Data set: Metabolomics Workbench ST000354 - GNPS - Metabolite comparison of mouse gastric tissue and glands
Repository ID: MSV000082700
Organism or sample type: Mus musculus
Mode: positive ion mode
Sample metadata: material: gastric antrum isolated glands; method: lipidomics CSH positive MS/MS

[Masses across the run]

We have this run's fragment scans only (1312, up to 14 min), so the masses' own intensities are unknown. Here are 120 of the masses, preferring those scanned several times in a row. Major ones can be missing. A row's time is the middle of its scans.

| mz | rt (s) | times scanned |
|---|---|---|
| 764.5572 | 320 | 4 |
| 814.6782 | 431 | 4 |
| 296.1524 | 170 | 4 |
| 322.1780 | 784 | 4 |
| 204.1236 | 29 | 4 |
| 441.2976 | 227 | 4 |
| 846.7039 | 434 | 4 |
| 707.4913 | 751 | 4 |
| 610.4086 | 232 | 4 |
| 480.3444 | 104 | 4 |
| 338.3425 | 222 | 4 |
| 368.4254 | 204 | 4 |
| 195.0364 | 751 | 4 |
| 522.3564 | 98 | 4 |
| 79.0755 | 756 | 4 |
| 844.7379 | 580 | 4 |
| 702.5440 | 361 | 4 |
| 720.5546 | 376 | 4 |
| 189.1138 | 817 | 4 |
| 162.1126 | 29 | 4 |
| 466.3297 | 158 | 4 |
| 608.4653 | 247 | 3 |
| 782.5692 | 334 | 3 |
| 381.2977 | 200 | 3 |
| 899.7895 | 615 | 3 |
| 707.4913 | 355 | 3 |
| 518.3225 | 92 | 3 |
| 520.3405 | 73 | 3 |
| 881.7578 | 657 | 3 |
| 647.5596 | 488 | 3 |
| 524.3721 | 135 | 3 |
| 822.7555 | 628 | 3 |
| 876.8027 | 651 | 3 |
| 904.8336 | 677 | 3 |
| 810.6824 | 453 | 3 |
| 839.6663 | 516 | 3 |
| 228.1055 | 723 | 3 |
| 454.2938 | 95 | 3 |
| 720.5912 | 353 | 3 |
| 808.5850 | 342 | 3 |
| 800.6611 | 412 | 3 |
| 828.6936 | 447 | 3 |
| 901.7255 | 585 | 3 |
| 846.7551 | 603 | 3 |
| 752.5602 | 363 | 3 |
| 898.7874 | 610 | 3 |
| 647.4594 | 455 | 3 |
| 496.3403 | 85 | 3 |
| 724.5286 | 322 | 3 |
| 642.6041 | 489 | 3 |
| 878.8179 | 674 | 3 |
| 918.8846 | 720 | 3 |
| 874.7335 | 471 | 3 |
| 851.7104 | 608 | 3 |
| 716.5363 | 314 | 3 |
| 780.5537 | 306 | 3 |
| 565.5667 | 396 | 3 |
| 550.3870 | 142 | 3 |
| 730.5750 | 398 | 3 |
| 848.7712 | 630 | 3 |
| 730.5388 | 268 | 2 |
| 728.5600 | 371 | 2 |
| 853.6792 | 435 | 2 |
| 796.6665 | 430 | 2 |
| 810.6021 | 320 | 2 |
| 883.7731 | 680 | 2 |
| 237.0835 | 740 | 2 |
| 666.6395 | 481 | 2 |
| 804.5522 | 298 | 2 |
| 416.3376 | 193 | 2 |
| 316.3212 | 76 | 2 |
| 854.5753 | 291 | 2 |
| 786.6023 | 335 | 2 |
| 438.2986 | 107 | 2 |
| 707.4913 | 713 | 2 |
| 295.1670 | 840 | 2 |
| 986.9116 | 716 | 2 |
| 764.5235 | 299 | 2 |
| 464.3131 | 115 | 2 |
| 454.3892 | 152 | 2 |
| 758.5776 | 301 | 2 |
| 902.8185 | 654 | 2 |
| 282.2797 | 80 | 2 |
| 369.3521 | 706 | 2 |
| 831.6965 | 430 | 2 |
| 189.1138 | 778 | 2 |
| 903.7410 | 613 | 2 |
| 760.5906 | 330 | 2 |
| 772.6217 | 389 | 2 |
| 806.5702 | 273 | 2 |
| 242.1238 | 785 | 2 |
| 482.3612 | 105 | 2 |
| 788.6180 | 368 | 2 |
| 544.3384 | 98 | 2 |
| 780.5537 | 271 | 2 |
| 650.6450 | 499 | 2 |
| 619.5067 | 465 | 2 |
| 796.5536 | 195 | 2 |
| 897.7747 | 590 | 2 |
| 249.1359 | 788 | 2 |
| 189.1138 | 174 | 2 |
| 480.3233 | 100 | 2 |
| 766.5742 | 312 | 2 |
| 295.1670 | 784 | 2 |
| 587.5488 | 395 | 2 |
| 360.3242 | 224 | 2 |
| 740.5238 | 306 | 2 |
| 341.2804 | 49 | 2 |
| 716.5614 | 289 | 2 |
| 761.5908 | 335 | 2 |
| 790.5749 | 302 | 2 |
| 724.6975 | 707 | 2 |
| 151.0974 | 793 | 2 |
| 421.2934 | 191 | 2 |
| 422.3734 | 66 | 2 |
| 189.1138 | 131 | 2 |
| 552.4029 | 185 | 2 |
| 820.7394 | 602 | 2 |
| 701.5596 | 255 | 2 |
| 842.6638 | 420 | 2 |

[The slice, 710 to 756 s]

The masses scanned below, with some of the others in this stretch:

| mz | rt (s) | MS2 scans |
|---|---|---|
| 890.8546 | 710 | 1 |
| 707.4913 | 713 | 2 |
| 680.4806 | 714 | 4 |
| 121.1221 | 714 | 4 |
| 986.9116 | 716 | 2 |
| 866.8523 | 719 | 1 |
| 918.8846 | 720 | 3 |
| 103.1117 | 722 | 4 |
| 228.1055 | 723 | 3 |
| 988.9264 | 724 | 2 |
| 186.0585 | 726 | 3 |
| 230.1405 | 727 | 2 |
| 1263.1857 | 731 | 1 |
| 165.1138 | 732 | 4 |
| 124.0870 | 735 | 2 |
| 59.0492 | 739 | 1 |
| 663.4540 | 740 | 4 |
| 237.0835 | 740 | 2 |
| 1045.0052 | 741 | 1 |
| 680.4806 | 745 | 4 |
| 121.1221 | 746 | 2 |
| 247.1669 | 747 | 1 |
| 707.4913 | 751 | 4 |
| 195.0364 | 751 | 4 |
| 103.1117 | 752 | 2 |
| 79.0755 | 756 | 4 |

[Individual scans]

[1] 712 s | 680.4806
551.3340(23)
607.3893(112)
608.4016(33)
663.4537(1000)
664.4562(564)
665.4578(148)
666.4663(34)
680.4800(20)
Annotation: Likely Tris(2,4-di-tert-butylphenyl)phosphate, CC(C)(C)c1ccc(OP(=O)(Oc2ccc(C(C)(C)C)cc2C(C)(C)C)Oc2ccc(C(C)(C)C)cc2C(C)(C)C)c(C(C)(C)C)c1 (C42H63O4P, [M+NH4]+). A better scan would help confirm this. (p = 0.75).
Peak assignments: 680.4800 C42H67NO4P+ precursor; 663.4537 C42H64O4P+ loss of NH3; 607.3893 C38H56O4P+ loss of C4H11N
Candidates for C42H63O4P [M+NH4]+, with the chance of each: 0.75 Tris(2,4-di-tert-butylphenyl)phosphate, CC(C)(C)c1ccc(OP(=O)(Oc2ccc(C(C)(C)C)cc2C(C)(C)C)Oc2ccc(C(C)(C)C)cc2C(C)(C)C)c(C(C)(C)C)c1; 0.25 none of these

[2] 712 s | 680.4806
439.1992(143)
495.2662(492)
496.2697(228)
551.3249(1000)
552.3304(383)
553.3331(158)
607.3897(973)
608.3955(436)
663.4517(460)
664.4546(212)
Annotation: Ion formula probably C42H67NO4P+.

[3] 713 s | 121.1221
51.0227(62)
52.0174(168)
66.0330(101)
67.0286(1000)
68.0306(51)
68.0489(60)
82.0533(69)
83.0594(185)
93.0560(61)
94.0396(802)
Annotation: No confident formula. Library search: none.

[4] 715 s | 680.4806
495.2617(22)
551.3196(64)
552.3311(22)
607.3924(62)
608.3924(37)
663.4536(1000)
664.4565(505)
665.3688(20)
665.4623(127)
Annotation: Likely Tris(2,4-di-tert-butylphenyl)phosphate, CC(C)(C)c1ccc(OP(=O)(Oc2ccc(C(C)(C)C)cc2C(C)(C)C)Oc2ccc(C(C)(C)C)cc2C(C)(C)C)c(C(C)(C)C)c1 (C42H63O4P, [M+NH4]+). (p = 0.75). Likely class: Organic phosphoric acids and derivatives. A better scan would help confirm this.
Peak assignments: 663.4536 C42H64O4P+ loss of NH3; 607.3924 C38H56O4P+ loss of C4H11N
Candidates for C42H63O4P [M+NH4]+, with the chance of each: 0.75 Tris(2,4-di-tert-butylphenyl)phosphate, CC(C)(C)c1ccc(OP(=O)(Oc2ccc(C(C)(C)C)cc2C(C)(C)C)Oc2ccc(C(C)(C)C)cc2C(C)(C)C)c(C(C)(C)C)c1; 0.25 none of these

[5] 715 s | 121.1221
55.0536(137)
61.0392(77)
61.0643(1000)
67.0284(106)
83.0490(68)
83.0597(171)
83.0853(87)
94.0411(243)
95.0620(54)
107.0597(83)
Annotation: Possibly a dimer of the ion at 61.0643. Low-mass fragments fit 61.0643 C3H9O+. No confident formula. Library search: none.

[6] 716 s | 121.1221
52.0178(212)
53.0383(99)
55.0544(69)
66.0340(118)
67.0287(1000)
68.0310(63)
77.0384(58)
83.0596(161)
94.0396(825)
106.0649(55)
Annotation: No confident formula. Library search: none.

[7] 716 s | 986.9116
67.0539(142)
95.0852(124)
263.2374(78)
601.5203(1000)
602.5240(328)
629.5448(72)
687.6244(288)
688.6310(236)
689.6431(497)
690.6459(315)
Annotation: triacylglycerol; TG 60:3; C63H116O6; [M+NH4]+. Sum composition; the individual chains are not resolved.
Peak assignments: 689.6431 C45H85O4+; 601.5203 C39H69O4+; 263.2374 C18H31O+; 95.0852 C7H11+; 67.0539 C5H7+

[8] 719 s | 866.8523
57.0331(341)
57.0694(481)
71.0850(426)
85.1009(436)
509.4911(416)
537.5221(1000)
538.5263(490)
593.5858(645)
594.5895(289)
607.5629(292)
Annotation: C55H112NO5+; most likely C55H108O5 as [M+NH4]+. No structure assigned. (p = 0.95). Likely class: Glycerolipids.
Peak assignments: 593.5858 C39H77O3+; 537.5221 C35H69O3+; 509.4911 C33H65O3+; 85.1009 C6H13+; 71.0850 C5H11+; 57.0694 C4H9+; 57.0331 C3H5O+

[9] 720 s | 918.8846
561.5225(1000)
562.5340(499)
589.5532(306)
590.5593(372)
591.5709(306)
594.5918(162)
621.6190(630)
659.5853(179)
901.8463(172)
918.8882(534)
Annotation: Ion formula probably C59H116NO5+.
Peak assignments: 918.8882 C59H116NO5+ precursor; 621.6190 C41H81O3+; 591.5709 C39H75O3+; 589.5532 C39H73O3+; 561.5225 C37H69O3+

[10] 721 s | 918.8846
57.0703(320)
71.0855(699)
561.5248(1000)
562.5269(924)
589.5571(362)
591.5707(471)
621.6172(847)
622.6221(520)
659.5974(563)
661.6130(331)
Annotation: Ion formula probably C59H116NO5+.

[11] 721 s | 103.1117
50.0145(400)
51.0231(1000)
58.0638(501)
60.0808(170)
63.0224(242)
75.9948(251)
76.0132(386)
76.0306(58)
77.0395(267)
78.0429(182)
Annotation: Ion formula probably C6H15O+. Much of the strong signal is not assigned to this ion.

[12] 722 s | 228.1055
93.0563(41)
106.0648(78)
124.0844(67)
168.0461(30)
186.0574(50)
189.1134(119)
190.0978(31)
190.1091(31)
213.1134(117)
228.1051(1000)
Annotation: Ion formula probably C11H18NO2S+. A better scan would help confirm this.

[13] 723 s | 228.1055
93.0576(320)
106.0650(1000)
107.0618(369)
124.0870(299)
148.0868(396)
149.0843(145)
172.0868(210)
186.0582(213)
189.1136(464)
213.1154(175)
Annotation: Ion formula probably C11H18NO2S+. A better scan would help confirm this.

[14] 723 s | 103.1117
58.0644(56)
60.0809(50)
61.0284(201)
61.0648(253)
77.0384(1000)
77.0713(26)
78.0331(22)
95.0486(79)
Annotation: Ion formula probably C6H15O+. A better scan would help confirm this. Much of the strong signal is not assigned to this ion.

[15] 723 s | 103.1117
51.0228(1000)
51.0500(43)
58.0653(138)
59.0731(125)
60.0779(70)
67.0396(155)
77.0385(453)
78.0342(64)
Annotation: Ion formula probably C6H15O+. A better scan would help confirm this.

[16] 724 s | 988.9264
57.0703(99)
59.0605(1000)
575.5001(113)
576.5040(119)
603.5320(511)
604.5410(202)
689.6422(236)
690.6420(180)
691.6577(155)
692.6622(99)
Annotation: Lipid: TG 60:2 (C63H118O6, [M+NH4]+).
Peak assignments: 691.6577 C45H87O4+; 689.6422 C45H85O4+; 604.5410 C39H72O4+•; 603.5320 C39H71O4+; 57.0703 C4H9+

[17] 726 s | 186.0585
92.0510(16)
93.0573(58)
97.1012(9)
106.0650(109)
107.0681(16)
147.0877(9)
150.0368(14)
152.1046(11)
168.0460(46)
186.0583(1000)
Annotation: C8H12NO2S+; most likely C8H11NO2S as [M+H]+. No structure assigned. (p = 0.93). Likely class: Pyridines and derivatives. A better scan would help confirm this.
Peak assignments: 186.0583 C8H12NO2S+ precursor; 150.0368 C8H8NS+ loss of 2 H2O; 106.0650 C7H8N+ loss of CH4O2S; 93.0573 C6H7N+•

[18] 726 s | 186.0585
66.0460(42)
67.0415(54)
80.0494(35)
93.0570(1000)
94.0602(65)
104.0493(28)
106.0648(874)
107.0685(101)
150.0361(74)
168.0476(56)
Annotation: Ion formula C8H12NO2S+; adduct and structure open. (p = 0.99).
Peak assignments: 168.0476 C8H10NOS+ loss of H2O; 106.0648 C7H8N+ loss of CH4O2S; 93.0570 C6H7N+•

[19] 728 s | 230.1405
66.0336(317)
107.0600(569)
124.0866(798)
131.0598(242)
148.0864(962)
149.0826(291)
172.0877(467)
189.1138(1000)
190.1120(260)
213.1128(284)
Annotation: Ion formula probably C12H16N5+. (p = 0.60).
Peak assignments: 213.1128 C12H13N4+ loss of NH3; 189.1138 C10H13N4+ loss of C2H3N; 172.0877 C10H10N3+ loss of C2H6N2; 149.0826 C7H9N4+ loss of C5H7N; 148.0864 C8H10N3+ loss of C4H6N2; 131.0598 C8H7N2+ loss of C4H9N3; 124.0866 C6H10N3+; 107.0600 C6H7N2+; 66.0336 C4H4N+

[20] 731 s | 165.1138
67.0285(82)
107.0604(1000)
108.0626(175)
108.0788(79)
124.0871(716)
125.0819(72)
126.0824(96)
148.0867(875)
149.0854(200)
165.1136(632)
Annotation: Ion formula C8H13N4+; adduct and structure open. (p = 1.00).
Peak assignments: 165.1136 C8H13N4+ precursor; 148.0867 C8H10N3+ loss of NH3; 125.0819 C5H9N4+ loss of C3H4; 124.0871 C6H10N3+ loss of C2H3N; 107.0604 C6H7N2+ loss of C2H6N2; 67.0285 C3H3N2+ loss of C5H10N2

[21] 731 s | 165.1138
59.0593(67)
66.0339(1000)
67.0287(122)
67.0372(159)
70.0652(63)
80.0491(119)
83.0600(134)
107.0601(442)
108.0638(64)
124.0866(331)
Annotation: Ion formula C8H13N4+; adduct and structure open. (p = 1.00).
Peak assignments: 124.0866 C6H10N3+ loss of C2H3N; 107.0601 C6H7N2+ loss of C2H6N2; 83.0600 C4H7N2+ loss of C4H6N2; 80.0491 C5H6N+ loss of C3H7N3; 70.0652 C4H8N+ loss of C4H5N3; 67.0287 C3H3N2+ loss of C5H10N2; 66.0339 C4H4N+ loss of C4H9N3; 59.0593 C2H7N2+

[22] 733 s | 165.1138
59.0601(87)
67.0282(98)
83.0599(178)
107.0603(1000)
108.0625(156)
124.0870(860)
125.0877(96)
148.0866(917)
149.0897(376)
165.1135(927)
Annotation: Ion formula C8H13N4+; adduct and structure open. (p = 1.00).
Peak assignments: 165.1135 C8H13N4+ precursor; 148.0866 C8H10N3+ loss of NH3; 124.0870 C6H10N3+ loss of C2H3N; 107.0603 C6H7N2+ loss of C2H6N2; 83.0599 C4H7N2+ loss of C4H6N2; 67.0282 C3H3N2+ loss of C5H10N2; 59.0601 C2H7N2+

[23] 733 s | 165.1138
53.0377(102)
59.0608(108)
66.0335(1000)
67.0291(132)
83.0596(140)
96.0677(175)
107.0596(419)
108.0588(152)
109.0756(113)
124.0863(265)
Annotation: C8H13N4+; most likely C8H12N4 as [M+H]+. No structure assigned. (p = 0.84).
Peak assignments: 124.0863 C6H10N3+ loss of C2H3N; 109.0756 C6H9N2+ loss of C2H4N2; 107.0596 C6H7N2+ loss of C2H6N2; 83.0596 C4H7N2+ loss of C4H6N2; 67.0291 C3H3N2+ loss of C5H10N2; 66.0335 C4H4N+ loss of C4H9N3; 59.0608 C2H7N2+; 53.0377 C4H5+
Candidates for C8H12N4 [M+H]+, with the chance of each: 0.05 N-[(E)-ethylideneamino]-4,6-dimethylpyrimidin-2-amine, CC=NNc1nc(C)cc(C)n1; 0.04 N-[(Z)-ethylideneamino]-2,6-dimethylpyrimidin-4-amine, CC=NNc1cc(C)nc(C)n1; 0.03 N'-(4,6-dimethylpyrimidin-2-yl)ethanimidamide, CC(N)=Nc1nc(C)cc(C)n1; 0.88 none of these

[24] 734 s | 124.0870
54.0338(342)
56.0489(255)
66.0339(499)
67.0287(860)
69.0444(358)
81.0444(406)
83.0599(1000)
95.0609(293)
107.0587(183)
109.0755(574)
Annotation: Ion formula C6H10N3+; adduct and structure open. (p = 1.00). Likely class: Diazines.
Peak assignments: 95.0609 C5H7N2+ loss of CH3N; 83.0599 C4H7N2+ loss of C2H3N; 81.0444 C4H5N2+ loss of C2H5N; 69.0444 C3H5N2+ loss of C3H5N; 67.0287 C3H3N2+ loss of C3H7N; 66.0339 C4H4N+ loss of C2H6N2; 56.0489 C3H6N+ loss of C3H4N2; 54.0338 C3H4N+ loss of C3H6N2

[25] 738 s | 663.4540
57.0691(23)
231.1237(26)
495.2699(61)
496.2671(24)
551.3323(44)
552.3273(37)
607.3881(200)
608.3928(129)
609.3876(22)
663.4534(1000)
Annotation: Ion formula probably C42H64O4P+. Another ion of the same compound would help confirm this.

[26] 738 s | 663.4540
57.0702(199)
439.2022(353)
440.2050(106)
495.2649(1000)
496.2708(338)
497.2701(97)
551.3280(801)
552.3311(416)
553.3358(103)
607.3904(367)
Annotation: [M+H]+, C42H63O4P, CC(C)(C)c1ccc(OP(=O)(Oc2ccc(C(C)(C)C)cc2C(C)(C)C)Oc2ccc(C(C)(C)C)cc2C(C)(C)C)c(C(C)(C)C)c1, Tris(2,4-di-tert-butylphenyl)phosphate [level 2] Isomers are not excluded.
Peak assignments: 607.3904 C38H56O4P+ loss of C4H8; 551.3280 C34H48O4P+; 495.2649 C30H40O4P+; 439.2022 C26H32O4P+

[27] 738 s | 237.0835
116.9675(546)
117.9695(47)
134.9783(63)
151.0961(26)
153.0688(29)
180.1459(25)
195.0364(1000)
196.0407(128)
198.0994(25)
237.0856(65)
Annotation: Likely inorganic or metal-containing ion. A better scan would help confirm this. (p = 0.91)

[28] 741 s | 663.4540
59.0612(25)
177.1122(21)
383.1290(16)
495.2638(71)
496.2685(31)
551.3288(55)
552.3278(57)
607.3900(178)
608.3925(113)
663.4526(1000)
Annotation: [M+H]+ of C42H63O4P; a weak lead is Tris(2,4-di-tert-butylphenyl)phosphate, CC(C)(C)c1ccc(OP(=O)(Oc2ccc(C(C)(C)C)cc2C(C)(C)C)Oc2ccc(C(C)(C)C)cc2C(C)(C)C)c(C(C)(C)C)c1 or something close to it. (p = 0.69). Likely class: Organic phosphoric acids and derivatives.
Peak assignments: 663.4526 C42H64O4P+ precursor; 607.3900 C38H56O4P+ loss of C4H8; 551.3288 C34H48O4P+; 495.2638 C30H40O4P+
Candidates for C42H63O4P [M+H]+, with the chance of each: 0.38 Tris(2,4-di-tert-butylphenyl)phosphate, CC(C)(C)c1ccc(OP(=O)(Oc2ccc(C(C)(C)C)cc2C(C)(C)C)Oc2ccc(C(C)(C)C)cc2C(C)(C)C)c(C(C)(C)C)c1; 0.62 none of these

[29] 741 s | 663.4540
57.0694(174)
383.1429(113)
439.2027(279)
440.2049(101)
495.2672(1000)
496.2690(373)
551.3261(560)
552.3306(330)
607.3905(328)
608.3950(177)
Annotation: Level 2: Tris(2,4-di-tert-butylphenyl)phosphate | C42H63O4P | [M+H]+ | CC(C)(C)c1ccc(OP(=O)(Oc2ccc(C(C)(C)C)cc2C(C)(C)C)Oc2ccc(C(C)(C)C)cc2C(C)(C)C)c(C(C)(C)C)c1 Regioisomers cannot be ruled out by MS2.
Peak assignments: 607.3905 C38H56O4P+ loss of C4H8; 551.3261 C34H48O4P+; 495.2672 C30H40O4P+; 439.2027 C26H32O4P+

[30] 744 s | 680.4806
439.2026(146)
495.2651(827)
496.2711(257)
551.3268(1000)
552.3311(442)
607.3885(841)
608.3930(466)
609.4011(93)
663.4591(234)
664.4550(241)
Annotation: Likely Tris(2,4-di-tert-butylphenyl)phosphate, CC(C)(C)c1ccc(OP(=O)(Oc2ccc(C(C)(C)C)cc2C(C)(C)C)Oc2ccc(C(C)(C)C)cc2C(C)(C)C)c(C(C)(C)C)c1 or a close isomer (C42H63O4P, [M+NH4]+). (p = 0.85).
Peak assignments: 607.3885 C38H56O4P+ loss of C4H11N; 551.3268 C34H48O4P+; 495.2651 C30H40O4P+; 439.2026 C26H32O4P+
Candidates for C42H63O4P [M+NH4]+, with the chance of each: 0.40 Tris(2,4-di-tert-butylphenyl)phosphate, CC(C)(C)c1ccc(OP(=O)(Oc2ccc(C(C)(C)C)cc2C(C)(C)C)Oc2ccc(C(C)(C)C)cc2C(C)(C)C)c(C(C)(C)C)c1; 0.60 none of these

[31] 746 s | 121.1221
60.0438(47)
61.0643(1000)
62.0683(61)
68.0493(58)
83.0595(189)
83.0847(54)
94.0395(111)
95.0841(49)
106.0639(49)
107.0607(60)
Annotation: Possibly a dimer of the ion at 61.0643. Low-mass fragments fit 61.0643 C3H9O+. No confident formula. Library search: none.

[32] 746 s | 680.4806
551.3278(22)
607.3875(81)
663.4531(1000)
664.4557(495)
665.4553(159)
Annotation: Likely Tris(2,4-di-tert-butylphenyl)phosphate, CC(C)(C)c1ccc(OP(=O)(Oc2ccc(C(C)(C)C)cc2C(C)(C)C)Oc2ccc(C(C)(C)C)cc2C(C)(C)C)c(C(C)(C)C)c1 (C42H63O4P, [M+NH4]+). A better scan would help confirm this. (p = 0.75).
Peak assignments: 665.4553 C41H64NO4P+•; 663.4531 C42H64O4P+ loss of NH3
Candidates for C42H63O4P [M+NH4]+, with the chance of each: 0.75 Tris(2,4-di-tert-butylphenyl)phosphate, CC(C)(C)c1ccc(OP(=O)(Oc2ccc(C(C)(C)C)cc2C(C)(C)C)Oc2ccc(C(C)(C)C)cc2C(C)(C)C)c(C(C)(C)C)c1; 0.25 none of these

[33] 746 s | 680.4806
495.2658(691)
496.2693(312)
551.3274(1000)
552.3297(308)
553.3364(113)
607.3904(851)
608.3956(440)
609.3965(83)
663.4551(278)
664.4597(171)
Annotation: Likely Tris(2,4-di-tert-butylphenyl)phosphate, CC(C)(C)c1ccc(OP(=O)(Oc2ccc(C(C)(C)C)cc2C(C)(C)C)Oc2ccc(C(C)(C)C)cc2C(C)(C)C)c(C(C)(C)C)c1 or a close isomer (C42H63O4P, [M+NH4]+). (p = 0.85).
Peak assignments: 664.4597 C42H65O4P+•; 663.4551 C42H64O4P+ loss of NH3; 607.3904 C38H56O4P+ loss of C4H11N; 551.3274 C34H48O4P+; 495.2658 C30H40O4P+
Candidates for C42H63O4P [M+NH4]+, with the chance of each: 0.40 Tris(2,4-di-tert-butylphenyl)phosphate, CC(C)(C)c1ccc(OP(=O)(Oc2ccc(C(C)(C)C)cc2C(C)(C)C)Oc2ccc(C(C)(C)C)cc2C(C)(C)C)c(C(C)(C)C)c1; 0.60 none of these

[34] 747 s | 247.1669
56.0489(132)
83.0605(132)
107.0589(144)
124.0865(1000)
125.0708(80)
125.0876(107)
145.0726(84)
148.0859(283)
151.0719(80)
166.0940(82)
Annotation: Ion formula C12H19N6+; adduct and structure open. (p = 0.99).
Peak assignments: 148.0859 C8H10N3+ loss of C4H9N3; 124.0865 C6H10N3+; 83.0605 C4H7N2+; 56.0489 C3H6N+

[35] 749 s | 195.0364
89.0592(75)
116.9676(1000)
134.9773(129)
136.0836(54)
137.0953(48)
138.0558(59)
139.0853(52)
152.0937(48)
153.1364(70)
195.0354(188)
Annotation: Likely inorganic or metal-containing ion. A better scan would help confirm this. (p = 0.78)

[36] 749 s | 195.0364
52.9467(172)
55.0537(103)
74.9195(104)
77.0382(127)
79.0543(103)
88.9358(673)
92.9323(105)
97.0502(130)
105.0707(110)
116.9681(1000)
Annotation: Likely inorganic or metal-containing ion. A better scan would help confirm this. (p = 0.78)

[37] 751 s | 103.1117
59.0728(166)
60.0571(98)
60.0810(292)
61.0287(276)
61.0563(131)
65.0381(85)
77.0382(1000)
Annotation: Low-mass fragments fit 60.0810 C3H10N+. No confident formula. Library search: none.

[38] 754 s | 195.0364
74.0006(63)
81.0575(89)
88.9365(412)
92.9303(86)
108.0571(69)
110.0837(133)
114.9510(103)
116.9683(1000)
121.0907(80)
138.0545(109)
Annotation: Likely inorganic or metal-containing ion. A better scan would help confirm this. (p = 0.78)

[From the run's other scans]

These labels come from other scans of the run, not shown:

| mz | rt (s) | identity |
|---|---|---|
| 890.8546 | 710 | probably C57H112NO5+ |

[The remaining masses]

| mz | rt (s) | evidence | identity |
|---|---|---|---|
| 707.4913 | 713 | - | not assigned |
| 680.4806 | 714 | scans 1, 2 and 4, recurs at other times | likely Tris(2,4-di-tert-butylphenyl)phosphate, C42H63O4P [M+NH4]+, usually a lab contaminant (perhaps background, or a peak's tail) |
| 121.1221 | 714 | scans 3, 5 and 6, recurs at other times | not assigned (perhaps background, or a peak's tail) |
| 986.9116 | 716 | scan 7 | TG 60:3, C63H116O6 [M+NH4]+ |
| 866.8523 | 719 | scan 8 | probably C55H108O5 [M+NH4]+ |
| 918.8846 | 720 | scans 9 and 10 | tentatively C59H116NO5+ |
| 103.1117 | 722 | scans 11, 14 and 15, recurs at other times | tentatively C6H15O+ (the spectrum may be mixed) (perhaps background, or a peak's tail) |
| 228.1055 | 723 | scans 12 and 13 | tentatively C11H18NO2S+ |
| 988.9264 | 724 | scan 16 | TG 60:2, C63H118O6 [M+NH4]+ |
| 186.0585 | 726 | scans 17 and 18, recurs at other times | probably C8H11NO2S [M+H]+ (perhaps background, or a peak's tail) |
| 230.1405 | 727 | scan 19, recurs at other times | tentatively C12H16N5+ (perhaps background, or a peak's tail) |
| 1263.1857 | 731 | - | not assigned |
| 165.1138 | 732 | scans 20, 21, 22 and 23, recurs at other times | probably C8H12N4 [M+H]+ (perhaps background, or a peak's tail) |
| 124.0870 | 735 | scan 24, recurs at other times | C6H10N3+ (perhaps background, or a peak's tail) |
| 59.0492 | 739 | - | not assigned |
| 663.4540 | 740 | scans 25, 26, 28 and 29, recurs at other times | putatively Tris(2,4-di-tert-butylphenyl)phosphate, C42H63O4P [M+H]+, usually a lab contaminant (perhaps background, or a peak's tail) |
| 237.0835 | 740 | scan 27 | probably an inorganic or metal-containing ion |
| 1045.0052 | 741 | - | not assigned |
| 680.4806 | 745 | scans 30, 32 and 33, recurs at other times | likely Tris(2,4-di-tert-butylphenyl)phosphate or an isomer, C42H63O4P [M+NH4]+, usually a lab contaminant (perhaps background, or a peak's tail) |
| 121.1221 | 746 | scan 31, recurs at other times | not assigned (perhaps background, or a peak's tail) |
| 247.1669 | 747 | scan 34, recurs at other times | C12H19N6+ (perhaps background, or a peak's tail) |
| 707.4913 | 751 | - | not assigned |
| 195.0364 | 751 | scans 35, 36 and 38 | probably an inorganic or metal-containing ion |
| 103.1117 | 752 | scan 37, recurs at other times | not assigned (perhaps background, or a peak's tail) |
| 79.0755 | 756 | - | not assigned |